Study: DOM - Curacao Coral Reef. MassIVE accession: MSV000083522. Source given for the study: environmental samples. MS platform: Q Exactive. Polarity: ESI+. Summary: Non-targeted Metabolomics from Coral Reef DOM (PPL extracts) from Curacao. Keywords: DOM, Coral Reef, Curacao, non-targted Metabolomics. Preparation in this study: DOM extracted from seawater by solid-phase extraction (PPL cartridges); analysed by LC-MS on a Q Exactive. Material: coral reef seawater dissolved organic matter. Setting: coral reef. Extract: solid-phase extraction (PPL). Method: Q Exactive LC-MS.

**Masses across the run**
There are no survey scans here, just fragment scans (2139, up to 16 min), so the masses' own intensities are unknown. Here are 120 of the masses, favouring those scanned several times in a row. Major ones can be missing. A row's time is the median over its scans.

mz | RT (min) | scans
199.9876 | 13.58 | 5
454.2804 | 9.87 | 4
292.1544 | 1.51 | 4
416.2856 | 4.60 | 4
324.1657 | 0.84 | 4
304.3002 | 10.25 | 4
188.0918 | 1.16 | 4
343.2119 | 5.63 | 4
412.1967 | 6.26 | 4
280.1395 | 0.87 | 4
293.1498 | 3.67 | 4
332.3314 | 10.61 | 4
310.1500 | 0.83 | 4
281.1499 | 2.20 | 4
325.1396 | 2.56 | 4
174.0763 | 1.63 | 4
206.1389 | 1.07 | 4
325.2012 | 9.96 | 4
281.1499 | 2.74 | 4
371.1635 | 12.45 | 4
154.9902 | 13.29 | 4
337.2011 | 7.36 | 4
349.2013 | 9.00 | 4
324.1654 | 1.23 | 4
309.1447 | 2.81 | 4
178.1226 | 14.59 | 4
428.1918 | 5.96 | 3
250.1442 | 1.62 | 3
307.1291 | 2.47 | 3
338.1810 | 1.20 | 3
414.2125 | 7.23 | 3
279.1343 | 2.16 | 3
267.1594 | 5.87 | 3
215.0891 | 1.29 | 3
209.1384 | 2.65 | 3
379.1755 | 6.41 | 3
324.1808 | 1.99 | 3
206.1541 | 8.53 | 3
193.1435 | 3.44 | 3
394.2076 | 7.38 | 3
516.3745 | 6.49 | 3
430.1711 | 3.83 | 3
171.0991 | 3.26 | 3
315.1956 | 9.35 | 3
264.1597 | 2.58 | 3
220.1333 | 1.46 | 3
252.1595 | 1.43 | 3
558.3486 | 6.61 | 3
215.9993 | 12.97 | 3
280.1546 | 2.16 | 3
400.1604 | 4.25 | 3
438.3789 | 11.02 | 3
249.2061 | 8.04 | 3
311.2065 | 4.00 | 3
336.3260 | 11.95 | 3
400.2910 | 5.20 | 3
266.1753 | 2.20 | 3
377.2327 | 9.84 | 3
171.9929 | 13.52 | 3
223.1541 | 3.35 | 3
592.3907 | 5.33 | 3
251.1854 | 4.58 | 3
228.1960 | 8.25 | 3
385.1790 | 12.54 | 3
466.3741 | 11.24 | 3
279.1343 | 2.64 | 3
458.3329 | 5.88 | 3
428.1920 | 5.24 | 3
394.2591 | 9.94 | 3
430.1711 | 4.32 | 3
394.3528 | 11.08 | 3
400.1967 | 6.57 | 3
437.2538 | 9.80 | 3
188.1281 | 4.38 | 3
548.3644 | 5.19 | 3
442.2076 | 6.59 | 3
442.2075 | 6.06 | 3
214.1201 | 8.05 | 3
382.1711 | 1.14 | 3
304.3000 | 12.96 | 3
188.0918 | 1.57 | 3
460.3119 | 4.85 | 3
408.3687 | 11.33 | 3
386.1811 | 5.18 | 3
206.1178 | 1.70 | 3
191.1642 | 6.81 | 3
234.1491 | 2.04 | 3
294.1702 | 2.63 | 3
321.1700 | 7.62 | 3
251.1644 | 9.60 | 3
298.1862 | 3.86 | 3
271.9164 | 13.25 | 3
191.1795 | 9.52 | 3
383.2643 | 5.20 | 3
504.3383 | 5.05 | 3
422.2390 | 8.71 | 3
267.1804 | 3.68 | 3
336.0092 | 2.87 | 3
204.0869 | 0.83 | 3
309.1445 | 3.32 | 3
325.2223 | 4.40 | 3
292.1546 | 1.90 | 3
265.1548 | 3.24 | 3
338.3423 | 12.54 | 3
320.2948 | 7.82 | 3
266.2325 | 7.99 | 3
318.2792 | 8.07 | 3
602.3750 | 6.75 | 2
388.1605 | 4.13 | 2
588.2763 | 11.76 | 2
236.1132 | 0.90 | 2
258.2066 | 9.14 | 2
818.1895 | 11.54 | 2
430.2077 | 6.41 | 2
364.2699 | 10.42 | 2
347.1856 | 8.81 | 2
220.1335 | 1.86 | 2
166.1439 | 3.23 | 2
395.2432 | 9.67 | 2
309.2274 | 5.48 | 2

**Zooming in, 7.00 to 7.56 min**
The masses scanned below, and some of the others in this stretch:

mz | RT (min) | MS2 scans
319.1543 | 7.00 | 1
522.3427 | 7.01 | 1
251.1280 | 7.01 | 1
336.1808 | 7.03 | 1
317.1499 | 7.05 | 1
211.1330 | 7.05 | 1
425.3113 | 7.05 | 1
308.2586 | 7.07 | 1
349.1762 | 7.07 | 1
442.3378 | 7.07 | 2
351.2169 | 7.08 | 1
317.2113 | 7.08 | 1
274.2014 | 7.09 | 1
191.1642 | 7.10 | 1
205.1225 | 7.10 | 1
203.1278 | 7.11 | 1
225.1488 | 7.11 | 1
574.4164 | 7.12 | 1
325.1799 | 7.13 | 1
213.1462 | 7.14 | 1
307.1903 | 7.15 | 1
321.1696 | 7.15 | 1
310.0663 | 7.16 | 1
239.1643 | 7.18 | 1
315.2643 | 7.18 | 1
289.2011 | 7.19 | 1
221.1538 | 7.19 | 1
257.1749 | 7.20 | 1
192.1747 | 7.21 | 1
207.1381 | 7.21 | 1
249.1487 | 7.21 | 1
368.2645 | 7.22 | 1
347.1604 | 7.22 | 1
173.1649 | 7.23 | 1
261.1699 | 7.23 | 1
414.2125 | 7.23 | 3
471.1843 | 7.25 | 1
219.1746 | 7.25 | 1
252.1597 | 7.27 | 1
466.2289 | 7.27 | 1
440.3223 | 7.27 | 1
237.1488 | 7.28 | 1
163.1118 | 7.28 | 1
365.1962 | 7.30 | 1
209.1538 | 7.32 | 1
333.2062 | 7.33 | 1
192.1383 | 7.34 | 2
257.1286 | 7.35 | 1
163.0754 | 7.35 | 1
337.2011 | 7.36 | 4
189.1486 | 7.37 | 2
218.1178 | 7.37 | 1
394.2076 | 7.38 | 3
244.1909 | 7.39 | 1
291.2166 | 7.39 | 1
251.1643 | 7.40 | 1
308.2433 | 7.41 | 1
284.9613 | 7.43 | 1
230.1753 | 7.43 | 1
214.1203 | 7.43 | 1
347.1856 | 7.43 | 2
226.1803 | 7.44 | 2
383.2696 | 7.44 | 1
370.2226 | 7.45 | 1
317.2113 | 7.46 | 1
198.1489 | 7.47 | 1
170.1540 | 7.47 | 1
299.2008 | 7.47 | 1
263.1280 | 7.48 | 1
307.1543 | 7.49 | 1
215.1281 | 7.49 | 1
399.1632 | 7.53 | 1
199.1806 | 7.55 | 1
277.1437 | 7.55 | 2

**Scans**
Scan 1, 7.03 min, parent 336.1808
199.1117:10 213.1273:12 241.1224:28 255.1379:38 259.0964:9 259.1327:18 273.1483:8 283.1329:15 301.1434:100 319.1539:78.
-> The ion is C18H26NO5+.
Assigned peaks: m/z 199.1117 C14H15O+ | m/z 213.1273 C15H17O+ | m/z 241.1224 C16H17O2+ | m/z 255.1379 C17H19O2+ | m/z 259.0964 C15H15O4+ | m/z 259.1327 C16H19O3+ | m/z 273.1483 C17H21O3+ | m/z 283.1329 C18H19O3+ | m/z 301.1434 C18H21O4+ | m/z 319.1539 C18H23O5+

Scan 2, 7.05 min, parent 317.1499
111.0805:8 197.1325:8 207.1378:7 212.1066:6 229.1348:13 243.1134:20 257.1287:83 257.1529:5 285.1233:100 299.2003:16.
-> Likely formula C17H20N2O4 ([M+H]+, ion C17H21N2O4+).
Assigned peaks: m/z 111.0805 C7H11O+ | m/z 197.1325 C15H17+ | m/z 207.1378 C13H19O2+ | m/z 212.1066 C14H14NO+ | m/z 243.1134 C14H15N2O2+ | m/z 257.1287 C15H17N2O2+ | m/z 285.1233 C16H17N2O3+

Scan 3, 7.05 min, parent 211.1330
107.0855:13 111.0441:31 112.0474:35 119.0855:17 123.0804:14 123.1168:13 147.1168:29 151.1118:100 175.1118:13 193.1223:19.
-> Likely formula C12H18O3 ([M+H]+, ion C12H19O3+).
Possible structures for C12H18O3 [M+H]+ (probability): Jasmonic acid, CCC=CCC1C(=O)CCC1CC(=O)O, p=21% | CCCc1oc(CCC(=O)O)c(C)c1C (in silico), p=9% | none of these, p=70%
Assigned peaks: m/z 107.0855 C8H11+ | m/z 111.0441 C6H7O2+ | m/z 119.0855 C9H11+ | m/z 123.0804 C8H11O+ | m/z 123.1168 C9H15+ | m/z 147.1168 C11H15+ | m/z 151.1118 C10H15O+ | m/z 175.1118 C12H15O+ | m/z 193.1223 C12H17O2+

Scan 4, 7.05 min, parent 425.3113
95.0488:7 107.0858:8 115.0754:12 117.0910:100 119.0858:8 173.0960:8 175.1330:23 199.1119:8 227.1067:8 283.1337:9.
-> Likely PPG (7), CC(O)COC(C)COC(C)COC(C)COC(C)COC(C)COC(C)CO or a close isomer (C21H44O8, [M+H]+). Class: Organooxygen compounds.
Possible structures for C21H44O8 [M+H]+ (probability): PPG (7), CC(O)COC(C)COC(C)COC(C)COC(C)COC(C)COC(C)CO, p=27% | CC(O)COCC(C)OCC(C)OCC(C)OCC(C)OCC(C)OCC(C)O, p=5% | OCCCOCCCOCCCOCCCOCCCOCCCOCCCO, p=4% | none of these, p=64%
Assigned peaks: m/z 95.0488 C6H7O+ | m/z 107.0858 C8H11+ | m/z 115.0754 C6H11O2+ | m/z 117.0910 C6H13O2+ | m/z 119.0858 C9H11+ | m/z 173.0960 C12H13O+ | m/z 175.1330 C9H19O3+ | m/z 199.1119 C14H15O+

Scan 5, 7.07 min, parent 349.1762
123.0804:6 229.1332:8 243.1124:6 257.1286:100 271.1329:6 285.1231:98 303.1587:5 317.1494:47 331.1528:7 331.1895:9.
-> Likely formula C18H24N2O5 ([M+H]+, ion C18H25N2O5+).
Assigned peaks: m/z 123.0804 C8H11O+ | m/z 229.1332 C14H17N2O+ | m/z 243.1124 C14H15N2O2+ | m/z 257.1286 C15H17N2O2+ | m/z 271.1329 C17H19O3+ | m/z 285.1231 C16H17N2O3+ | m/z 317.1494 C17H21N2O4+

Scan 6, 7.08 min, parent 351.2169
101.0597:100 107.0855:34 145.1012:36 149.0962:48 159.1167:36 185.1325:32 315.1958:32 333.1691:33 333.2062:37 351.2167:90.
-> The ion is C20H31O5+.
Assigned peaks: m/z 101.0597 C5H9O2+ | m/z 107.0855 C8H11+ | m/z 145.1012 C11H13+ | m/z 149.0962 C10H13O+ | m/z 159.1167 C12H15+ | m/z 185.1325 C14H17+ | m/z 315.1958 C20H27O3+ | m/z 333.2062 C20H29O4+ | m/z 351.2167 precursor

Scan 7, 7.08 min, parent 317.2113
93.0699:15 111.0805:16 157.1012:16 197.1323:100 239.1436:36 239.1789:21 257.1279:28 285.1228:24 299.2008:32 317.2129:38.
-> The ion is C20H29O3+.
Assigned peaks: m/z 93.0699 C7H9+ | m/z 111.0805 C7H11O+ | m/z 157.1012 C12H13+ | m/z 197.1323 C15H17+ | m/z 239.1436 C17H19O+ | m/z 239.1789 C18H23+ | m/z 299.2008 C20H27O2+ | m/z 317.2129 precursor

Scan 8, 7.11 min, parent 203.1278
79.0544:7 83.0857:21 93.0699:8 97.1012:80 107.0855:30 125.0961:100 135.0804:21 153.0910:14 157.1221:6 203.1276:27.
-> [M+H]+ of C10H18O4; a weak lead is COC(=O)CCCCCCCC(=O)O or something close to it.
Possible structures for C10H18O4 [M+H]+ (probability): COC(=O)CCCCCCCC(=O)O, p=48% | Sebacic acid, O=C(O)CCCCCCCCC(=O)O, p=9% | none of these, p=43%
Assigned peaks: m/z 79.0544 C6H7+ | m/z 83.0857 C6H11+ | m/z 93.0699 C7H9+ | m/z 97.1012 C7H13+ | m/z 107.0855 C8H11+ | m/z 125.0961 C8H13O+ | m/z 135.0804 C9H11O+ | m/z 153.0910 C9H13O2+ | m/z 157.1221 C9H17O2+ | m/z 203.1276 precursor

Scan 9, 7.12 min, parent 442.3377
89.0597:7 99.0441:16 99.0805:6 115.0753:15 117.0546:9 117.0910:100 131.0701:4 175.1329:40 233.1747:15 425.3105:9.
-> Appears at about the same time as scan 4, and together they fit one molecule, C21H44O8, as [M+H]+ there and [M+NH4]+ here. Likely PPG (7), CC(O)COC(C)COC(C)COC(C)COC(C)COC(C)COC(C)CO (C21H44O8, [M+NH4]+).
Possible structures for C21H44O8 [M+NH4]+ (probability): PPG (7), CC(O)COC(C)COC(C)COC(C)COC(C)COC(C)COC(C)CO, p=72% | CC(O)COCC(C)OCC(C)OCC(C)OCC(C)OCC(C)OCC(C)O, p=4% | none of these, p=24%
Assigned peaks: m/z 89.0597 C4H9O2+ | m/z 99.0441 C5H7O2+ | m/z 99.0805 C6H11O+ | m/z 115.0753 C6H11O2+ | m/z 117.0546 C5H9O3+ | m/z 117.0910 C6H13O2+ | m/z 131.0701 C6H11O3+ | m/z 175.1329 C9H19O3+ | m/z 233.1747 C12H25O4+ | m/z 425.3105 C21H45O8+

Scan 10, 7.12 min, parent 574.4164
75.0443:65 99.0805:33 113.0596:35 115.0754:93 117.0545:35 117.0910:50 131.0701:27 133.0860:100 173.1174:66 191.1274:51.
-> Likely formula C27H56O11 ([M+NH4]+, ion C27H60NO11+).
Assigned peaks: m/z 75.0443 C3H7O2+ | m/z 99.0805 C6H11O+ | m/z 113.0596 C6H9O2+ | m/z 115.0754 C6H11O2+ | m/z 117.0545 C5H9O3+ | m/z 117.0910 C6H13O2+ | m/z 131.0701 C6H11O3+ | m/z 133.0860 C6H13O3+ | m/z 173.1174 C9H17O3+ | m/z 191.1274 C9H19O4+

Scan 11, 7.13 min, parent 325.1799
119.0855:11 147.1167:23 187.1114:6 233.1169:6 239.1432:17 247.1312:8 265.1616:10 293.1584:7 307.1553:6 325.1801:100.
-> Tentative composition C21H25O3+.
Assigned peaks: m/z 119.0855 C9H11+ | m/z 147.1167 C11H15+ | m/z 187.1114 C13H15O+ | m/z 233.1169 C14H17O3+ | m/z 239.1432 C17H19O+ | m/z 325.1801 precursor

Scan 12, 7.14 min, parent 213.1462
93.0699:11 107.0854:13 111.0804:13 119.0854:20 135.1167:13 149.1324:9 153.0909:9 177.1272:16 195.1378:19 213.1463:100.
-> Tentative composition C10H22NaO3+. Another ion of the same compound would help confirm this.

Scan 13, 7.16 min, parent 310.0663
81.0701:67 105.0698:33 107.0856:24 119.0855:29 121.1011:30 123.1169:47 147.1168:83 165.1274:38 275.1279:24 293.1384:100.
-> Fragments with one fitting formula: 107.0856 C8H11+, 105.0698 C8H9+, 81.0701 C6H9+.

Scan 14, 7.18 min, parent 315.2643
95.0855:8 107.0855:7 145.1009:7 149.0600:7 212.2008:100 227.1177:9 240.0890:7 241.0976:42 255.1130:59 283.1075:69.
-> The ion is C17H35N2O3+. Much of the strong signal is not assigned to this ion.

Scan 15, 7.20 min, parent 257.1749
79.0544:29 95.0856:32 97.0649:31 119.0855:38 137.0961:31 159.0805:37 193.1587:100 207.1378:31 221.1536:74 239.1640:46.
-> The ion is C14H25O4+.
Assigned peaks: m/z 79.0544 C6H7+ | m/z 95.0856 C7H11+ | m/z 97.0649 C6H9O+ | m/z 119.0855 C9H11+ | m/z 137.0961 C9H13O+ | m/z 159.0805 C11H11O+ | m/z 193.1587 C13H21O+ | m/z 207.1378 C13H19O2+ | m/z 221.1536 C14H21O2+ | m/z 239.1640 C14H23O3+

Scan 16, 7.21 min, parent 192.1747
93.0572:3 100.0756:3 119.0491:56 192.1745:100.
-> Tentative composition C13H22N+.

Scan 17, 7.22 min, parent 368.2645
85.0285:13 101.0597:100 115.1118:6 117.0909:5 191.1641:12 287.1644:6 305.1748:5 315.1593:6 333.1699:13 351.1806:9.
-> Likely formula C17H34O7 ([M+NH4]+, ion C17H38NO7+).
Assigned peaks: m/z 85.0285 C4H5O2+ | m/z 101.0597 C5H9O2+ | m/z 115.1118 C7H15O+ | m/z 117.0909 C6H13O2+ | m/z 191.1641 C10H23O3+

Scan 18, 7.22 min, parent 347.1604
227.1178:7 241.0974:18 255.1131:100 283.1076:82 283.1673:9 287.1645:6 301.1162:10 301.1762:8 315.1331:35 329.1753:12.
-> Likely formula C18H22N2O5 ([M+H]+, ion C18H23N2O5+).
Assigned peaks: m/z 227.1178 C14H15N2O+ | m/z 241.0974 C14H13N2O2+ | m/z 255.1131 C15H15N2O2+ | m/z 283.1076 C16H15N2O3+ | m/z 315.1331 C17H19N2O4+

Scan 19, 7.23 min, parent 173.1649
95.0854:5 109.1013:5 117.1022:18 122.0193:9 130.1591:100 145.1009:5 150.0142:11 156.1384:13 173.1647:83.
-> Likely formula C9H20N2O ([M+H]+, ion C9H21N2O+). Class: Organic carbonic acids and derivatives.
Possible structures for C9H20N2O [M+H]+ (probability): 1,1-dibutylurea, CCCCN(CCCC)C(N)=O, p=37% | none of these, p=63%
Assigned peaks: m/z 95.0854 C7H11+ | m/z 109.1013 C8H13+ | m/z 117.1022 C5H13N2O+ | m/z 130.1591 C8H20N+ | m/z 156.1384 C9H18NO+ | m/z 173.1647 precursor

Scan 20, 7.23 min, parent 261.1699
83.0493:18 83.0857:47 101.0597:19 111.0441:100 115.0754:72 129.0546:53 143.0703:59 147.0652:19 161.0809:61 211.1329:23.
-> Likely formula C13H24O5 ([M+H]+, ion C13H25O5+).
Possible structures for C13H24O5 [M+H]+ (probability): 6-O-(6-hydroxyhexyl) 1-O-methyl hexanedioate, COC(=O)CCCCC(=O)OCCCCCCO, p=10% | none of these, p=90%
Assigned peaks: m/z 83.0493 C5H7O+ | m/z 83.0857 C6H11+ | m/z 101.0597 C5H9O2+ | m/z 111.0441 C6H7O2+ | m/z 115.0754 C6H11O2+ | m/z 129.0546 C6H9O3+ | m/z 143.0703 C7H11O3+ | m/z 147.0652 C6H11O4+ | m/z 161.0809 C7H13O4+ | m/z 211.1329 C12H19O3+

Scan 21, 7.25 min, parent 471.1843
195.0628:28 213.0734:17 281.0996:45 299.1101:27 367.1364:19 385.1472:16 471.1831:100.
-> Likely CC(O)CC(=O)OC(C)CC(=O)OC(C)CC(=O)OC(C)CC(=O)OC(C)CC(=O)O (C20H32O11, [M+Na]+). Class: Carboxylic acids and derivatives.
Possible structures for C20H32O11 [M+Na]+ (probability): CC(O)CC(=O)OC(C)CC(=O)OC(C)CC(=O)OC(C)CC(=O)OC(C)CC(=O)O, p=78% | none of these, p=22%
Assigned peaks: m/z 195.0628 C8H12NaO4+ | m/z 213.0734 C8H14NaO5+ | m/z 281.0996 C12H18NaO6+ | m/z 299.1101 C12H20NaO7+ | m/z 367.1364 C16H24NaO8+ | m/z 385.1472 C16H26NaO9+ | m/z 471.1831 precursor

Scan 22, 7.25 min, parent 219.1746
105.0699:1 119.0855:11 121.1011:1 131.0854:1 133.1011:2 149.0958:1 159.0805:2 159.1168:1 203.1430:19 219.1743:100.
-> The ion is C15H23O+.
Assigned peaks: m/z 105.0699 C8H9+ | m/z 119.0855 C9H11+ | m/z 121.1011 C9H13+ | m/z 131.0854 C10H11+ | m/z 133.1011 C10H13+ | m/z 149.0958 C10H13O+ | m/z 159.1168 C12H15+ | m/z 203.1430 C14H19O+ | m/z 219.1743 precursor

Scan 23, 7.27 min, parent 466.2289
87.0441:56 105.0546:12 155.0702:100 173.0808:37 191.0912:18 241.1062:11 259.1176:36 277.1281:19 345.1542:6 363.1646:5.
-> Comes out with scan 21, and the two masses fit one molecule, C20H32O11, as [M+Na]+ there and [M+NH4]+ here. Likely CC(O)CC(=O)OC(C)CC(=O)OC(C)CC(=O)OC(C)CC(=O)OC(C)CC(=O)O (C20H32O11, [M+NH4]+).
Possible structures for C20H32O11 [M+NH4]+ (probability): CC(O)CC(=O)OC(C)CC(=O)OC(C)CC(=O)OC(C)CC(=O)OC(C)CC(=O)O, p=72% | none of these, p=28%
Assigned peaks: m/z 87.0441 C4H7O2+ | m/z 105.0546 C4H9O3+ | m/z 155.0702 C8H11O3+ | m/z 173.0808 C8H13O4+ | m/z 191.0912 C8H15O5+ | m/z 241.1062 C12H17O5+ | m/z 259.1176 C12H19O6+ | m/z 277.1281 C12H21O7+ | m/z 345.1542 C16H25O8+ | m/z 363.1646 C16H27O9+

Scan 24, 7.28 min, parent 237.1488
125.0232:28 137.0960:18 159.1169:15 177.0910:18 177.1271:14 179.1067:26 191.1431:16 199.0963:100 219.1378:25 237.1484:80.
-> The ion is C14H21O3+.
Assigned peaks: m/z 125.0232 C6H5O3+ | m/z 137.0960 C9H13O+ | m/z 159.1169 C12H15+ | m/z 177.0910 C11H13O2+ | m/z 177.1271 C12H17O+ | m/z 179.1067 C11H15O2+ | m/z 191.1431 C13H19O+ | m/z 219.1378 C14H19O2+ | m/z 237.1484 precursor

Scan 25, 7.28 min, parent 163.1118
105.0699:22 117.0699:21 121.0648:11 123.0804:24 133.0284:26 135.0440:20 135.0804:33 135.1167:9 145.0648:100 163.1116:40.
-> The ion is C11H15O+.

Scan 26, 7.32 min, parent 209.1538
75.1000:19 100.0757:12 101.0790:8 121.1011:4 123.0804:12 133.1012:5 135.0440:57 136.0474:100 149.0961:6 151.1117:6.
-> Likely formula C13H20O2 ([M+H]+, ion C13H21O2+). Much of the strong signal is not assigned to this ion.

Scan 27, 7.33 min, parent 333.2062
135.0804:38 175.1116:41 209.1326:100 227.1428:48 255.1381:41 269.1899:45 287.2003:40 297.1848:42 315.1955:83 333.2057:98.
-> Likely formula C20H28O4 ([M+H]+, ion C20H29O4+).
Possible structures for C20H28O4 [M+H]+ (probability): CC(C)(O)c1ccc2c(c1)C(O)CC1C(C)(C(=O)O)CCCC21C, p=8% | CC(C)C1=CC2C3C(C(C(C)C)=CC(=O)C3(C)O)C1C(=O)C2(C)O, p=7% | none of these, p=85%
Assigned peaks: m/z 135.0804 C9H11O+ | m/z 175.1116 C12H15O+ | m/z 227.1428 C16H19O+ | m/z 255.1381 C17H19O2+ | m/z 269.1899 C19H25O+ | m/z 287.2003 C19H27O2+ | m/z 297.1848 C20H25O2+ | m/z 315.1955 C20H27O3+ | m/z 333.2057 precursor

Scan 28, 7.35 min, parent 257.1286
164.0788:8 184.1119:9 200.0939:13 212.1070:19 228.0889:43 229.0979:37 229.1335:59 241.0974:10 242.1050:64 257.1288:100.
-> The ion is C15H17N2O2+.
Assigned peaks: m/z 184.1119 C13H14N+ | m/z 200.0939 C12H12N2O+• | m/z 212.1070 C14H14NO+ | m/z 228.0889 C13H12N2O2+• | m/z 229.0979 C13H13N2O2+ | m/z 229.1335 C14H17N2O+ | m/z 241.0974 C14H13N2O2+ | m/z 242.1050 C14H14N2O2+• | m/z 257.1288 precursor

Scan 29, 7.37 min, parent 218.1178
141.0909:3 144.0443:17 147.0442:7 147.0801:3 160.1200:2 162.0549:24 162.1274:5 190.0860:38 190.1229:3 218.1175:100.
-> Likely formula C13H15NO2 ([M+H]+, ion C13H16NO2+).
Possible structures for C13H15NO2 [M+H]+ (probability): 2,4-diethoxyquinoline, CCOc1cc(OCC)c2ccccc2n1, p=22% | none of these, p=78%
Assigned peaks: m/z 141.0909 C8H13O2+ | m/z 144.0443 C9H6NO+ | m/z 147.0442 C9H7O2+ | m/z 147.0801 C10H11O+ | m/z 162.0549 C9H8NO2+ | m/z 162.1274 C11H16N+ | m/z 190.0860 C11H12NO2+ | m/z 190.1229 C12H16NO+ | m/z 218.1175 precursor

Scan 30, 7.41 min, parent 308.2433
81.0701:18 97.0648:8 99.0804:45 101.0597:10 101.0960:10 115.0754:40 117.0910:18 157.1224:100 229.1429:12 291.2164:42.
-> Likely formula C15H30O5 ([M+NH4]+, ion C15H34NO5+).
Assigned peaks: m/z 81.0701 C6H9+ | m/z 97.0648 C6H9O+ | m/z 99.0804 C6H11O+ | m/z 101.0597 C5H9O2+ | m/z 101.0960 C6H13O+ | m/z 115.0754 C6H11O2+ | m/z 117.0910 C6H13O2+ | m/z 157.1224 C9H17O2+ | m/z 291.2164 C15H31O5+

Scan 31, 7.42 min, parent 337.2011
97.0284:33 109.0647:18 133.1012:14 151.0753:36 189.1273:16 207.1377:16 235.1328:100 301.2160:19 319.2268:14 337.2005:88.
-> The ion is C19H29O5+.
Assigned peaks: m/z 97.0284 C5H5O2+ | m/z 109.0647 C7H9O+ | m/z 133.1012 C10H13+ | m/z 151.0753 C9H11O2+ | m/z 189.1273 C13H17O+ | m/z 207.1377 C13H19O2+ | m/z 235.1328 C14H19O3+ | m/z 337.2005 precursor

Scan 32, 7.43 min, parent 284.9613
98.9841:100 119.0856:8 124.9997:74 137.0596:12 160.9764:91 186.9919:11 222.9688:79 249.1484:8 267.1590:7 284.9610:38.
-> [M+H]+ of C6H12Cl3O4P: Tris(2-chloroethyl) phosphate, O=P(OCCCl)(OCCCl)OCCCl. Class: Organic phosphoric acids and derivatives.
Possible structures for C6H12Cl3O4P [M+H]+ (probability): Tris(2-chloroethyl) phosphate, O=P(OCCCl)(OCCCl)OCCCl, p=95% | none of these, p=5%

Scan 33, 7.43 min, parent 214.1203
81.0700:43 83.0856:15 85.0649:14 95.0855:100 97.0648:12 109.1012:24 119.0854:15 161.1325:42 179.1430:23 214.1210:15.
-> Likely DEET, CCN(CC)C(=O)c1cccc(C)c1 (C12H17NO, [M+Na]+). Class: Benzene and substituted derivatives. Another ion of the same compound would help confirm this.
Assigned peaks: m/z 81.0700 C6H9+ | m/z 83.0856 C6H11+ | m/z 85.0649 C5H9O+ | m/z 95.0855 C7H11+ | m/z 97.0648 C6H9O+ | m/z 109.1012 C8H13+ | m/z 119.0854 C9H11+ | m/z 161.1325 C12H17+ | m/z 214.1210 precursor

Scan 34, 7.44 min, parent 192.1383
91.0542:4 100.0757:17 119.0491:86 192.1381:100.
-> [M+H]+ of C12H17NO: DEET, CCN(CC)C(=O)c1cccc(C)c1. Class: Benzene and substituted derivatives.
Possible structures for C12H17NO [M+H]+ (probability): DEET, CCN(CC)C(=O)c1cccc(C)c1, p=94% | none of these, p=6%
Assigned peaks: m/z 91.0542 C7H7+ | m/z 100.0757 C5H10NO+ | m/z 119.0491 C8H7O+ | m/z 192.1381 precursor

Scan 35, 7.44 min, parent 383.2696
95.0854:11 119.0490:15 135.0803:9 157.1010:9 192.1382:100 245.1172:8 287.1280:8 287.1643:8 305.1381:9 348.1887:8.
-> Comes out with scan 33, and together they fit one molecule, C12H17NO, as [M+Na]+ there and [2M+H]+ here. So this ion is probably C24H35N2O2+.
Assigned peaks: m/z 95.0854 C7H11+ | m/z 119.0490 C8H7O+ | m/z 135.0803 C9H11O+ | m/z 157.1010 C12H13+ | m/z 192.1382 C12H18NO+

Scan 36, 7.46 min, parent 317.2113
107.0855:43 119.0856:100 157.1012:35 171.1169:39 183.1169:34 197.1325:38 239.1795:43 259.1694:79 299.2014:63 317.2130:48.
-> The ion is C20H29O3+.
Assigned peaks: m/z 107.0855 C8H11+ | m/z 119.0856 C9H11+ | m/z 157.1012 C12H13+ | m/z 171.1169 C13H15+ | m/z 183.1169 C14H15+ | m/z 197.1325 C15H17+ | m/z 239.1795 C18H23+ | m/z 259.1694 C17H23O2+ | m/z 299.2014 C20H27O2+ | m/z 317.2130 precursor

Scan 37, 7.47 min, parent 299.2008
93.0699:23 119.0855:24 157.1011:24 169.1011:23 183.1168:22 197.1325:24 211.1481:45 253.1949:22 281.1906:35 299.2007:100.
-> The ion is C20H27O2+.
Assigned peaks: m/z 93.0699 C7H9+ | m/z 119.0855 C9H11+ | m/z 157.1011 C12H13+ | m/z 169.1011 C13H13+ | m/z 183.1168 C14H15+ | m/z 197.1325 C15H17+ | m/z 211.1481 C16H19+ | m/z 253.1949 C19H25+ | m/z 281.1906 C20H25O+ | m/z 299.2007 precursor

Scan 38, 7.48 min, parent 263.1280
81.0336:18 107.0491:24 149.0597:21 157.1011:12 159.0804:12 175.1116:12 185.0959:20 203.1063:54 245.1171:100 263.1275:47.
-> The ion is C15H19O4+.
Assigned peaks: m/z 81.0336 C5H5O+ | m/z 107.0491 C7H7O+ | m/z 149.0597 C9H9O2+ | m/z 157.1011 C12H13+ | m/z 159.0804 C11H11O+ | m/z 175.1116 C12H15O+ | m/z 185.0959 C13H13O+ | m/z 203.1063 C13H15O2+ | m/z 245.1171 C15H17O3+ | m/z 263.1275 precursor

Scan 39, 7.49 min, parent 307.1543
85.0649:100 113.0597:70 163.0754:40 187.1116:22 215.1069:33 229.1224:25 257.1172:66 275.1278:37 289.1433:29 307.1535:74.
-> The ion is C17H23O5+.
Assigned peaks: m/z 85.0649 C5H9O+ | m/z 113.0597 C6H9O2+ | m/z 163.0754 C10H11O2+ | m/z 187.1116 C13H15O+ | m/z 215.1069 C14H15O2+ | m/z 229.1224 C15H17O2+ | m/z 257.1172 C16H17O3+ | m/z 275.1278 C16H19O4+ | m/z 289.1433 C17H21O4+ | m/z 307.1535 precursor

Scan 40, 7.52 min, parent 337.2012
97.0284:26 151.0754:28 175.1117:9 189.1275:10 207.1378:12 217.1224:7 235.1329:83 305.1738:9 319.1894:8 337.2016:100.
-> The ion is C19H29O5+.
Assigned peaks: m/z 97.0284 C5H5O2+ | m/z 151.0754 C9H11O2+ | m/z 175.1117 C12H15O+ | m/z 189.1275 C13H17O+ | m/z 207.1378 C13H19O2+ | m/z 217.1224 C14H17O2+ | m/z 235.1329 C14H19O3+ | m/z 305.1738 C18H25O4+ | m/z 319.1894 C19H27O4+ | m/z 337.2016 precursor

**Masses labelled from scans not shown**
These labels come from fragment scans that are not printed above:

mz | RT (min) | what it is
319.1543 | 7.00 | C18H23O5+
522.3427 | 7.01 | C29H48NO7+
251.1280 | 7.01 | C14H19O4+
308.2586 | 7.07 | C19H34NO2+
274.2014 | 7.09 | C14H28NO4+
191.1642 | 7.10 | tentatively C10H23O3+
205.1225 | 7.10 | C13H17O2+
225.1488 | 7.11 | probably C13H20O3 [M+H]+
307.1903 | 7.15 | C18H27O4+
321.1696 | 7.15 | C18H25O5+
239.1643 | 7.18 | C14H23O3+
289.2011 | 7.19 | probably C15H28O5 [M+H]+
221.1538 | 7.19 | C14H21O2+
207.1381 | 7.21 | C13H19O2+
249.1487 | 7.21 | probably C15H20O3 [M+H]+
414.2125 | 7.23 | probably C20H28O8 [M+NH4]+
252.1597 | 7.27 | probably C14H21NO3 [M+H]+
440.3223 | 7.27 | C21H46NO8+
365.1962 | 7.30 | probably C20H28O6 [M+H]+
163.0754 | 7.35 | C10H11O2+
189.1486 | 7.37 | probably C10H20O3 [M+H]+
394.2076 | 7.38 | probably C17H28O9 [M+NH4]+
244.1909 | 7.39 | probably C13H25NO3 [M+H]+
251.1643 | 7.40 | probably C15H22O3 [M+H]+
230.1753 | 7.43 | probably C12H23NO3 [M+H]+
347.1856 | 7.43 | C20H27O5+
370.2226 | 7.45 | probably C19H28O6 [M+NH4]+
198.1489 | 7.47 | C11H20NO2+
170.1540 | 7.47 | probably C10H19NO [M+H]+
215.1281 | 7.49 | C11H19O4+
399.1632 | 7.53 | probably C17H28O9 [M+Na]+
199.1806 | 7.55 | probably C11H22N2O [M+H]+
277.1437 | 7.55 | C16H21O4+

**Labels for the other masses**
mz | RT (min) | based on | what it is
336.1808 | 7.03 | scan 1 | C18H26NO5+
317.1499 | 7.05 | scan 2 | probably C17H20N2O4 [M+H]+
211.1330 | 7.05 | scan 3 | probably C12H18O3 [M+H]+
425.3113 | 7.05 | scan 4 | likely PPG (7) or an isomer, C21H44O8 [M+H]+, usually a lab contaminant
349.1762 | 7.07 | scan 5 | probably C18H24N2O5 [M+H]+
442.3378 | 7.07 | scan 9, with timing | probably [M+NH4]+ of the molecule that gives 425.3113 (likely PPG (7) or an isomer), usually a lab contaminant
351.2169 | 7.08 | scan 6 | C20H31O5+
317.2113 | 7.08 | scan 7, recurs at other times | C20H29O3+ (perhaps background, or a peak's tail)
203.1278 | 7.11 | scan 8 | tentatively COC(=O)CCCCCCCC(=O)O or an isomer, C10H18O4 [M+H]+
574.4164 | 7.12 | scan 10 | probably C27H56O11 [M+NH4]+
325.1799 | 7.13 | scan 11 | tentatively C21H25O3+
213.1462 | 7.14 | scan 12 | tentatively C10H22NaO3+
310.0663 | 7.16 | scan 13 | unknown
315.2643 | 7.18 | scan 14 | probably C17H35N2O3+ (the spectrum may be mixed)
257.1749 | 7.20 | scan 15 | C14H25O4+
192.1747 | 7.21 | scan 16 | tentatively C13H22N+
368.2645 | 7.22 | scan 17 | probably C17H34O7 [M+NH4]+
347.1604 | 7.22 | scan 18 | probably C18H22N2O5 [M+H]+
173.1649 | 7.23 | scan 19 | probably C9H20N2O [M+H]+
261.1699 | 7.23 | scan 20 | probably C13H24O5 [M+H]+
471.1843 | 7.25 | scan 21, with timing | probably [M+Na]+ of the molecule that gives 466.2289 (C20H32O11)
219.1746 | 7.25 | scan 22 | C15H23O+
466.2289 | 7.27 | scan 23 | likely CC(O)CC(=O)OC(C)CC(=O)OC(C)CC(=O)OC(C)CC(=O)OC(C)CC(=O)O, C20H32O11 [M+NH4]+
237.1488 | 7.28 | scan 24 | C14H21O3+
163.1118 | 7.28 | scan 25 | probably C11H15O+
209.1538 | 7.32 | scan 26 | probably C13H20O2 [M+H]+ (the spectrum may be mixed)
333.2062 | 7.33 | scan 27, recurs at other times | probably C20H28O4 [M+H]+ (perhaps background, or a peak's tail)
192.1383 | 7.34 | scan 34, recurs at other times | DEET, C12H17NO [M+H]+ (perhaps background, or a peak's tail)
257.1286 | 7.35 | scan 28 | C15H17N2O2+
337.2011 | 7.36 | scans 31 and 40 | C19H29O5+
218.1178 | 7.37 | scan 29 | probably C13H15NO2 [M+H]+
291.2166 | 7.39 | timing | probably [M+H]+ of the molecule that gives 308.2433 (C15H30O5)
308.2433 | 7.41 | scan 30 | probably C15H30O5 [M+NH4]+
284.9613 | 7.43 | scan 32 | Tris(2-chloroethyl) phosphate, C6H12Cl3O4P [M+H]+, usually a lab contaminant
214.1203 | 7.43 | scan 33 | likely DEET, C12H17NO [M+Na]+
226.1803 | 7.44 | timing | probably [M+H-H2O]+ of the molecule that gives 244.1909 (C13H25NO3)
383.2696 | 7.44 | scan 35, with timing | probably [2M+H]+ of the molecule that gives 214.1203 (likely DEET)
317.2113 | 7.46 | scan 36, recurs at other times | C20H29O3+ (perhaps background, or a peak's tail)
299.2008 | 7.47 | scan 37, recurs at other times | C20H27O2+ (perhaps background, or a peak's tail)
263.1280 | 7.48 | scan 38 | C15H19O4+
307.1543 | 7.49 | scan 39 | C17H23O5+

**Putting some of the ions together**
- At 7.05 min, 2 masses probably come from one molecule, likely PPG (7) or an isomer (C21H44O8), usually a lab contaminant: 425.3113 [M+H]+ and 442.3378 [M+NH4]+.
- At 7.27 min, 2 masses probably come from one molecule, likely CC(O)CC(=O)OC(C)CC(=O)OC(C)CC(=O)OC(C)CC(=O)OC(C)CC(=O)O (C20H32O11): 466.2289 [M+NH4]+ and 471.1843 [M+Na]+.
- At 7.39 min, 2 masses probably come from one molecule, C13H25NO3: 244.1909 [M+H]+ and 226.1803 [M+H-H2O]+.
- At 7.41 min, 2 masses probably come from one molecule, C15H30O5: 308.2433 [M+NH4]+ and 291.2166 [M+H]+.
- At 7.43 min, 2 masses probably come from one molecule, likely DEET (C12H17NO): 214.1203 [M+Na]+ and 383.2696 [2M+H]+.